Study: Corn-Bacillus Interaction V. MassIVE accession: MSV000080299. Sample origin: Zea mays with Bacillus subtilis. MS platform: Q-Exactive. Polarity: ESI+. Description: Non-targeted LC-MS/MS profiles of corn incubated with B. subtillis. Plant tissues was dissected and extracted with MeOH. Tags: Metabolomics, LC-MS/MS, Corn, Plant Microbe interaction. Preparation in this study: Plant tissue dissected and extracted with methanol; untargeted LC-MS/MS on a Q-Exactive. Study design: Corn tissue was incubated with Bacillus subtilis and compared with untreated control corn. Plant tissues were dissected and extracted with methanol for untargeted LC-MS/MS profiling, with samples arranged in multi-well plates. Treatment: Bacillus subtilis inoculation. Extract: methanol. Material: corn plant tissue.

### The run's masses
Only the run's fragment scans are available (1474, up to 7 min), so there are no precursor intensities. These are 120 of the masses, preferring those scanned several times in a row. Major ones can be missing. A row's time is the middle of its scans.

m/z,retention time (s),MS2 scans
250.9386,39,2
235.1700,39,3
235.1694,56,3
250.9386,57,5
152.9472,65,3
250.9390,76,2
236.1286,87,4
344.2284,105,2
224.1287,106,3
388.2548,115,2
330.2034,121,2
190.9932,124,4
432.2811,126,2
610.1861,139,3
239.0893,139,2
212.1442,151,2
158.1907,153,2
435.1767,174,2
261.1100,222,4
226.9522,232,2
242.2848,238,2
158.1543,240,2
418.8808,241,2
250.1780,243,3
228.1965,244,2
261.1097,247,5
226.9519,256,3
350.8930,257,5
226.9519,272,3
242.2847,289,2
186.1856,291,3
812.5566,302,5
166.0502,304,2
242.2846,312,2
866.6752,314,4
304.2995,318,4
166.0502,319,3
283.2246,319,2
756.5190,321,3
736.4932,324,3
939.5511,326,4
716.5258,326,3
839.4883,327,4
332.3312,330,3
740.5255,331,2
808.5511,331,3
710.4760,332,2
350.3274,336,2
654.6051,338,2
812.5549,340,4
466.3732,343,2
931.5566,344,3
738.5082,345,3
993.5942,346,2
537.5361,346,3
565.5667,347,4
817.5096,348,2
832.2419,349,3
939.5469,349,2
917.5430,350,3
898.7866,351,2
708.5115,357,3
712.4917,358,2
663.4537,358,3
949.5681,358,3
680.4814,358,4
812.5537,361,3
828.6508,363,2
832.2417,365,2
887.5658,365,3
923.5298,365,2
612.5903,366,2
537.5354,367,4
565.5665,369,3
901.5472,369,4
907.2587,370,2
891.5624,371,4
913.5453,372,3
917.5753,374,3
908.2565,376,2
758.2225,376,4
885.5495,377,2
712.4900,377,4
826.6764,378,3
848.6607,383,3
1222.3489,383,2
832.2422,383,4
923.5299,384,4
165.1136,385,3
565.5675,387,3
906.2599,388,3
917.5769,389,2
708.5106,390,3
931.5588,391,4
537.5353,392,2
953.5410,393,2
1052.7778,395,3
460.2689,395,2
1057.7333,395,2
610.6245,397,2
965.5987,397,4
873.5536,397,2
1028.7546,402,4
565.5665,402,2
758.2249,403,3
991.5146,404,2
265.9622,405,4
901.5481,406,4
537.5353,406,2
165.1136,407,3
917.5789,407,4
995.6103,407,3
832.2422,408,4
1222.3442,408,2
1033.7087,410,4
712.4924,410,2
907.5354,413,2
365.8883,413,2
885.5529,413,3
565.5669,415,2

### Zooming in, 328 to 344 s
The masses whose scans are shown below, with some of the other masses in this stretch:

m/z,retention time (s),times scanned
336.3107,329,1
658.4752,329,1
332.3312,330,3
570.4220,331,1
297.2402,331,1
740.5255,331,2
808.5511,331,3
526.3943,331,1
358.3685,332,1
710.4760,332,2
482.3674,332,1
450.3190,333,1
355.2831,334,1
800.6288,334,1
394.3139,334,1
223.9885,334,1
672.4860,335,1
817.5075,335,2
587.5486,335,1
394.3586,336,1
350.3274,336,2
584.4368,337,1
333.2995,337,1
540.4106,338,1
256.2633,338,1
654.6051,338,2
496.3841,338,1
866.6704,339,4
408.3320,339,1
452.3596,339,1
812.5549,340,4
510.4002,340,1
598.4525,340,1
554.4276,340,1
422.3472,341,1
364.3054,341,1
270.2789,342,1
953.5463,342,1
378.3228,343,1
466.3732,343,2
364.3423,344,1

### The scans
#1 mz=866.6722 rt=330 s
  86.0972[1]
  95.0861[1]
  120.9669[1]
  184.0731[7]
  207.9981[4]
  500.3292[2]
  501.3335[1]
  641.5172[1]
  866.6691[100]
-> No confident match or formula.

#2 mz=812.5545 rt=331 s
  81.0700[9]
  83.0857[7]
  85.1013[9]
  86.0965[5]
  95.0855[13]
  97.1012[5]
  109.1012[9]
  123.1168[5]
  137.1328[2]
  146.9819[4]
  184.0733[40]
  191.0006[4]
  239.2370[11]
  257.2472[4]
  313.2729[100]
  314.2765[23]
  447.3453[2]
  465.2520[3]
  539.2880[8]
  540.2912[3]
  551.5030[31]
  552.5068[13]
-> Lipid: SQDG 16:0_16:0 (C41H78O12S, [M+NH4]+).
Fragment ions: 81.0700 C6H9+ | 83.0857 C6H11+ | 85.1013 C6H13+ | 95.0855 C7H11+ | 97.1012 C7H13+ | 109.1012 C8H13+ | 123.1168 C9H15+ | 239.2370 C16H31O+ | 313.2729 C19H37O3+ | 539.2880 C25H47O10S+ | 551.5030 C35H67O4+

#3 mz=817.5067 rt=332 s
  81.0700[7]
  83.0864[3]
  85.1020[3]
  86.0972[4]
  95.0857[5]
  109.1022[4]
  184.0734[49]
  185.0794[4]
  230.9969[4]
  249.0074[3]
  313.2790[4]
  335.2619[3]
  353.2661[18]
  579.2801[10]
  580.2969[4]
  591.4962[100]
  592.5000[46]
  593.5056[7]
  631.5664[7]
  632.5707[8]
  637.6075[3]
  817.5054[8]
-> Comes out with scan 2, and together they fit one molecule, C41H78O12S, as [M+NH4]+ there and [M+Na]+ here. Going by this scan only: Unknown.

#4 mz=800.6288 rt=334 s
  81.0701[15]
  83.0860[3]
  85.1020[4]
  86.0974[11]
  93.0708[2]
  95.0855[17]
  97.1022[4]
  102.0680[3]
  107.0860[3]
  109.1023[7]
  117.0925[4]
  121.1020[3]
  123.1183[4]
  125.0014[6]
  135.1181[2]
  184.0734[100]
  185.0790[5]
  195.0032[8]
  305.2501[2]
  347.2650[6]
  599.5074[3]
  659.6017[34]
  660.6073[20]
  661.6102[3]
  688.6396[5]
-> Unassigned.

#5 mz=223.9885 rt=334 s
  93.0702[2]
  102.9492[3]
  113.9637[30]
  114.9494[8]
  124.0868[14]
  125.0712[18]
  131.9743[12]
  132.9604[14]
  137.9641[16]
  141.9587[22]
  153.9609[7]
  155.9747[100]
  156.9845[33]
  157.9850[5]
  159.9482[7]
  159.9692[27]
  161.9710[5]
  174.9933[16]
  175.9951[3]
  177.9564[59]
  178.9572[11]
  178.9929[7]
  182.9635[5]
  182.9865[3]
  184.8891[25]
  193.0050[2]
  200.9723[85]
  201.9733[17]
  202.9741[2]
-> Reads as inorganic or metal-containing ion. Estimated probability 0.80.

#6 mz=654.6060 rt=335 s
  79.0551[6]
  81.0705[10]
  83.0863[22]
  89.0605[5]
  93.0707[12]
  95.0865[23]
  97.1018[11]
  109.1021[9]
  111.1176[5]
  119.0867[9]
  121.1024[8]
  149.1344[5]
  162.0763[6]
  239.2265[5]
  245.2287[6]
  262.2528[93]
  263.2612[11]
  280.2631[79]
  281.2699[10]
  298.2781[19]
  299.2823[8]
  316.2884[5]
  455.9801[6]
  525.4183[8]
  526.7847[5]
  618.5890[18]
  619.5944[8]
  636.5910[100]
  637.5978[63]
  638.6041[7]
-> Likely formula C40H79NO5 ([M+H]+, ion C40H80NO5+). Estimated probability 0.97. Class: Sphingolipids.
Fragment ions: 79.0551 C6H7+ | 81.0705 C6H9+ | 83.0863 C6H11+ | 93.0707 C7H9+ | 95.0865 C7H11+ | 97.1018 C7H13+ | 109.1021 C8H13+ | 111.1176 C8H15+ | 162.0763 C6H12NO4+ | 262.2528 C18H32N+ | 280.2631 C18H34NO+ | 636.5910 C40H78NO4+

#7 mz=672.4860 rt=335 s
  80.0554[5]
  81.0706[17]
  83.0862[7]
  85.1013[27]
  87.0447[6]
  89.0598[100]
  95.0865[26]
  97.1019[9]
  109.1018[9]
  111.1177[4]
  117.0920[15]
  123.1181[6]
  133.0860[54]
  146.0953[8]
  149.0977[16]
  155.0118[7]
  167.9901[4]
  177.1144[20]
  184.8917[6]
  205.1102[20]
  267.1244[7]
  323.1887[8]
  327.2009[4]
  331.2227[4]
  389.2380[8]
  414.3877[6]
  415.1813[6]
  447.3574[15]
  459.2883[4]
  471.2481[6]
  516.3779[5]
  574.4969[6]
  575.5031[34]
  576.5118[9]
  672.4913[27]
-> Unassigned.

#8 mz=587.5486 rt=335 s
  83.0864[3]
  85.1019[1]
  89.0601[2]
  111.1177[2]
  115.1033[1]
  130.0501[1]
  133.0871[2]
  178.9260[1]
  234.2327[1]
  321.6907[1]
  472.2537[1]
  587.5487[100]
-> [M+Na]+ of C36H72N2O2; a weak lead is N-[2-(hexadecanoylamino)ethyl]octadecanamide, CCCCCCCCCCCCCCCCCC(=O)NCCNC(=O)CCCCCCCCCCCCCCC or something close to it. Another ion of the same compound would help confirm this. Estimated probability 0.68.
Fragment ions: 83.0864 C6H11+ | 85.1019 C6H13+ | 111.1177 C8H15+ | 587.5487 precursor

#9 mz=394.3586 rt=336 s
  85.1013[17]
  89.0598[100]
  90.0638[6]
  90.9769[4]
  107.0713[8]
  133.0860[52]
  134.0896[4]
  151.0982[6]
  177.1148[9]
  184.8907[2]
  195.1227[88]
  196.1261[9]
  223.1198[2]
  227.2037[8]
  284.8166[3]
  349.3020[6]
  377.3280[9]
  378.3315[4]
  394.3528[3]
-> Unassigned.

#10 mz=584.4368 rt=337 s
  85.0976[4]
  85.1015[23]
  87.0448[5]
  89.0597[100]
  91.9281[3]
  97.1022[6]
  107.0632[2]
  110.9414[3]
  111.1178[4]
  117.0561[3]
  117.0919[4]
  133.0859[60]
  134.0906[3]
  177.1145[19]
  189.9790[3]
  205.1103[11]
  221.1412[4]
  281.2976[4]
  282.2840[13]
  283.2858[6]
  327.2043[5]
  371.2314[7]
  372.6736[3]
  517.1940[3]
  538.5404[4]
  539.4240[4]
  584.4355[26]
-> Best ion formula, uncertain: C29H62NO10+. Estimated probability 0.58.
Fragment ions: 85.1015 C6H13+ | 87.0448 C4H7O2+ | 89.0597 C4H9O2+ | 133.0859 C6H13O3+ | 177.1145 C11H15NO+• | 205.1103 C12H15NO2+• | 584.4355 precursor
Chance of each structure for C29H58O10 [M+NH4]+: CCCCCCCCCCCCC(=O)OCCOCCOCCOCCOCCOCCOCCOCCO (in silico), p=16% | other, p=84%

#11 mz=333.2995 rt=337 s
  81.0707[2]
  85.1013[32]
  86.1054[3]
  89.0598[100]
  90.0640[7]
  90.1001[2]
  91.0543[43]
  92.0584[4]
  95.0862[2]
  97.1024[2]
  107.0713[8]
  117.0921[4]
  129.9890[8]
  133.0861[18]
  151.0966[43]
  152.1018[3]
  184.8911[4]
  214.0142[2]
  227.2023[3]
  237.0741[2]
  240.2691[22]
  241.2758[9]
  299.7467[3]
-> [M+H]+ of C19H40O4; a weak lead is 2-[2-(2-tridecoxyethoxy)ethoxy]ethanol, CCCCCCCCCCCCCOCCOCCOCCO or something close to it. Estimated probability 0.61. Class: Organooxygen compounds.
Fragment ions: 85.1013 C6H13+ | 91.0543 C7H7+ | 151.0966 C6H15O4+

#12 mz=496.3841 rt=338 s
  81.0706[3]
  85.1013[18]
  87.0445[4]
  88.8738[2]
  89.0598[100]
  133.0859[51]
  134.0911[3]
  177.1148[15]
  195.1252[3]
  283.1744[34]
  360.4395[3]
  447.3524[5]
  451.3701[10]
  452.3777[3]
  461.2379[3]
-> Best ion formula, uncertain: C25H54NO8+. A better scan would help confirm this. Estimated probability 0.73.
Fragment ions: 85.1013 C6H13+ | 89.0598 C4H9O2+ | 133.0859 C6H13O3+ | 177.1148 C11H15NO+• | 283.1744 C12H27O7+
Chance of each structure for C25H50O8 [M+NH4]+: CCCCCCCCCCCCOCCOCCOCCOCCOCCOCCOC=O (in silico), p=10% | other, p=90%

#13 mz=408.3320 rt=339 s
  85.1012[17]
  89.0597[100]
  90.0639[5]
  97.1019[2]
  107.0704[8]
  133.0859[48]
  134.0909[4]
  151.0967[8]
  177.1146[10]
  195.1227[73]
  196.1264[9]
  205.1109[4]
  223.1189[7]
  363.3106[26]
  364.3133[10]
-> [M+NH4]+ of C21H42O6; a weak lead is 2-[2-[2-(2-dodecoxyethoxy)ethoxy]ethoxy]ethyl formate, CCCCCCCCCCCCOCCOCCOCCOCCOC=O or something close to it. Estimated probability 0.66. Class: Carboxylic acids and derivatives.
Fragment ions: 85.1012 C6H13+ | 107.0704 C4H11O3+ | 151.0967 C6H15O4+ | 195.1227 C8H19O5+ | 223.1189 C9H19O6+ | 363.3106 C20H43O5+

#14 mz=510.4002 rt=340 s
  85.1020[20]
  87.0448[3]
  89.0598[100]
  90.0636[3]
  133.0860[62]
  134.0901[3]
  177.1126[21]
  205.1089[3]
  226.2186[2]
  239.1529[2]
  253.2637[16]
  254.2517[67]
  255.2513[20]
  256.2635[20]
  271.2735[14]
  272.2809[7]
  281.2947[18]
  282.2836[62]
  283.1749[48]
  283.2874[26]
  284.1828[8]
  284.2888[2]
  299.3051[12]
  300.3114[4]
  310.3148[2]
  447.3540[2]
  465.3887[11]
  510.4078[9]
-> Best ion formula, uncertain: C26H56NO8+. Estimated probability 0.51.
Fragment ions: 85.1020 C6H13+ | 89.0598 C4H9O2+ | 133.0860 C6H13O3+ | 177.1126 C8H17O4+ | 256.2635 C16H34NO+ | 283.1749 C12H27O7+

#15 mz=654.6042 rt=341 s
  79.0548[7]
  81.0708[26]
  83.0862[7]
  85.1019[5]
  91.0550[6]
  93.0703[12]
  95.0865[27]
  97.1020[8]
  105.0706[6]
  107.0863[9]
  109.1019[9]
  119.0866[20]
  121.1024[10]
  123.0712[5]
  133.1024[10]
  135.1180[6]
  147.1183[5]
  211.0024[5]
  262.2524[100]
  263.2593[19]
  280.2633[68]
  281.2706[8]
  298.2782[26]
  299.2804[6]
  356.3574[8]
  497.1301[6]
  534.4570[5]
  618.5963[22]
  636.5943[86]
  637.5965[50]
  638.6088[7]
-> Likely formula C40H79NO5 ([M+H]+, ion C40H80NO5+). Estimated probability 0.97. Class: Sphingolipids.
Fragment ions: 79.0548 C6H7+ | 81.0708 C6H9+ | 83.0862 C6H11+ | 85.1019 C6H13+ | 91.0550 C7H7+ | 93.0703 C7H9+ | 95.0865 C7H11+ | 97.1020 C7H13+ | 105.0706 C8H9+ | 107.0863 C8H11+ | 109.1019 C8H13+ | 262.2524 C18H32N+ | 280.2633 C18H34NO+ | 636.5943 C40H78NO4+

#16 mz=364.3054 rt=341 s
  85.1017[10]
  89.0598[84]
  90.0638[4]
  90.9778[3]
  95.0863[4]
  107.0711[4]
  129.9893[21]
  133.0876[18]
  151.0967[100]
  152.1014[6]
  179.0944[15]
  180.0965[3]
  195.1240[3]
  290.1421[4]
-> [M+NH4]+ of C19H38O5; a weak lead is 2-[2-(2-dodecoxyethoxy)ethoxy]ethyl formate, CCCCCCCCCCCCOCCOCCOCCOC=O or something close to it. Estimated probability 0.59.
Fragment ions: 85.1017 C6H13+ | 151.0967 C6H15O4+

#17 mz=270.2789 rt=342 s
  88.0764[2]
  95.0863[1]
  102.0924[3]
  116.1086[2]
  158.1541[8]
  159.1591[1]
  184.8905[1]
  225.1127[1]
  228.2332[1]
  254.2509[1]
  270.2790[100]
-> Likely formula C17H35NO ([M+H]+, ion C17H36NO+). Estimated probability 0.93. Class: Fatty Acyls. A better scan would help confirm this.
Fragment ions: 88.0764 C4H10NO+ | 95.0863 C7H11+ | 158.1541 C9H20NO+ | 228.2332 C14H30NO+ | 270.2790 precursor

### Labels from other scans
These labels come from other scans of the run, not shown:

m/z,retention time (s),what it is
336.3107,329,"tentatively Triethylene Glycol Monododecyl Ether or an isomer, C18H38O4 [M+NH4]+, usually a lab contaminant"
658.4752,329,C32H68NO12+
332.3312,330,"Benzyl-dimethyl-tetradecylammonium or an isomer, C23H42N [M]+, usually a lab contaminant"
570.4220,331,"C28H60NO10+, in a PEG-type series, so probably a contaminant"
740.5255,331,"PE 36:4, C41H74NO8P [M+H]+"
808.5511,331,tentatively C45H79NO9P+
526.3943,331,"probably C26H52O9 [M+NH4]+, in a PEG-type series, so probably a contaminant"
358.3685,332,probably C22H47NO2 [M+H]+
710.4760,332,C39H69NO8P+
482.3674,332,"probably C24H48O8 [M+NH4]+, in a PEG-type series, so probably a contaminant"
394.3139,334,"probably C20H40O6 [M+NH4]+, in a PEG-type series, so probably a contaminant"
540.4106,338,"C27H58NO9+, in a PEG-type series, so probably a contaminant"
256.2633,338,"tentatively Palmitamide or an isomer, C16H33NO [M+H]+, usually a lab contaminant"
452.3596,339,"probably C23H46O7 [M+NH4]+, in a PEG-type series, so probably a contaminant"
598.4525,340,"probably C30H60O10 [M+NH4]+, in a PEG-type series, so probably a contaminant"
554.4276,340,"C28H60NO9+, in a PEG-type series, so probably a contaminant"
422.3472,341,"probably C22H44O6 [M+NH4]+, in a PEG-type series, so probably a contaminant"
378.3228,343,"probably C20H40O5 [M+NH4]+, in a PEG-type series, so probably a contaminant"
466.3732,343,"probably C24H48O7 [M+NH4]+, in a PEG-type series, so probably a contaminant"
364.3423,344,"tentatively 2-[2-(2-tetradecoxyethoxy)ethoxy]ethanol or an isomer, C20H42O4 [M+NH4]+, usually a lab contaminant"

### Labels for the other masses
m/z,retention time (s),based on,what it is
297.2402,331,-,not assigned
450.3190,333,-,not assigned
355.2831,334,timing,"probably [M+Na]+ of the molecule that gives 333.2995 (tentatively 2-[2-(2-tridecoxyethoxy)ethoxy]ethanol or an isomer), usually a lab contaminant"
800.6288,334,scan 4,not assigned
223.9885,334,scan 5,probably an inorganic or metal-containing ion
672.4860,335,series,"probably a PEG-type polymer or detergent, in a series 44.026 Da apart in neutral mass"
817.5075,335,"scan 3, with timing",probably [M+Na]+ of the molecule that gives 812.5549 (SQDG 16:0_16:0)
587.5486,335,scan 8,"tentatively N-[2-(hexadecanoylamino)ethyl]octadecanamide or an isomer, C36H72N2O2 [M+Na]+, usually a lab contaminant"
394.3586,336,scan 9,not assigned
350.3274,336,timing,"probably [M+NH4]+ of the molecule that gives 333.2995 (tentatively 2-[2-(2-tridecoxyethoxy)ethoxy]ethanol or an isomer), usually a lab contaminant"
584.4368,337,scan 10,"tentatively C29H62NO10+, in a PEG-type series, so probably a contaminant"
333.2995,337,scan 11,"tentatively 2-[2-(2-tridecoxyethoxy)ethoxy]ethanol or an isomer, C19H40O4 [M+H]+, usually a lab contaminant"
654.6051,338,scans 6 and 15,probably C40H79NO5 [M+H]+
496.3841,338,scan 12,"tentatively C25H54NO8+, in a PEG-type series, so probably a contaminant"
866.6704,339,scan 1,not assigned
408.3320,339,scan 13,"tentatively 2-[2-[2-(2-dodecoxyethoxy)ethoxy]ethoxy]ethyl formate or an isomer, C21H42O6 [M+NH4]+, usually a lab contaminant"
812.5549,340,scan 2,"SQDG 16:0_16:0, C41H78O12S [M+NH4]+"
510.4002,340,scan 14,"tentatively C26H56NO8+, in a PEG-type series, so probably a contaminant"
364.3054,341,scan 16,"tentatively 2-[2-(2-dodecoxyethoxy)ethoxy]ethyl formate or an isomer, C19H38O5 [M+NH4]+, usually a lab contaminant"
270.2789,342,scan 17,probably C17H35NO [M+H]+
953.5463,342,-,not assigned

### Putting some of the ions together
- At 337 s, 3 masses probably come from one molecule, tentatively 2-[2-(2-tridecoxyethoxy)ethoxy]ethanol or an isomer (C19H40O4), usually a lab contaminant: 333.2995 [M+H]+, 355.2831 [M+Na]+ and 350.3274 [M+NH4]+.
- At 340 s, 2 masses probably come from one molecule, SQDG 16:0_16:0 (C41H78O12S): 812.5549 [M+NH4]+ and 817.5075 [M+Na]+.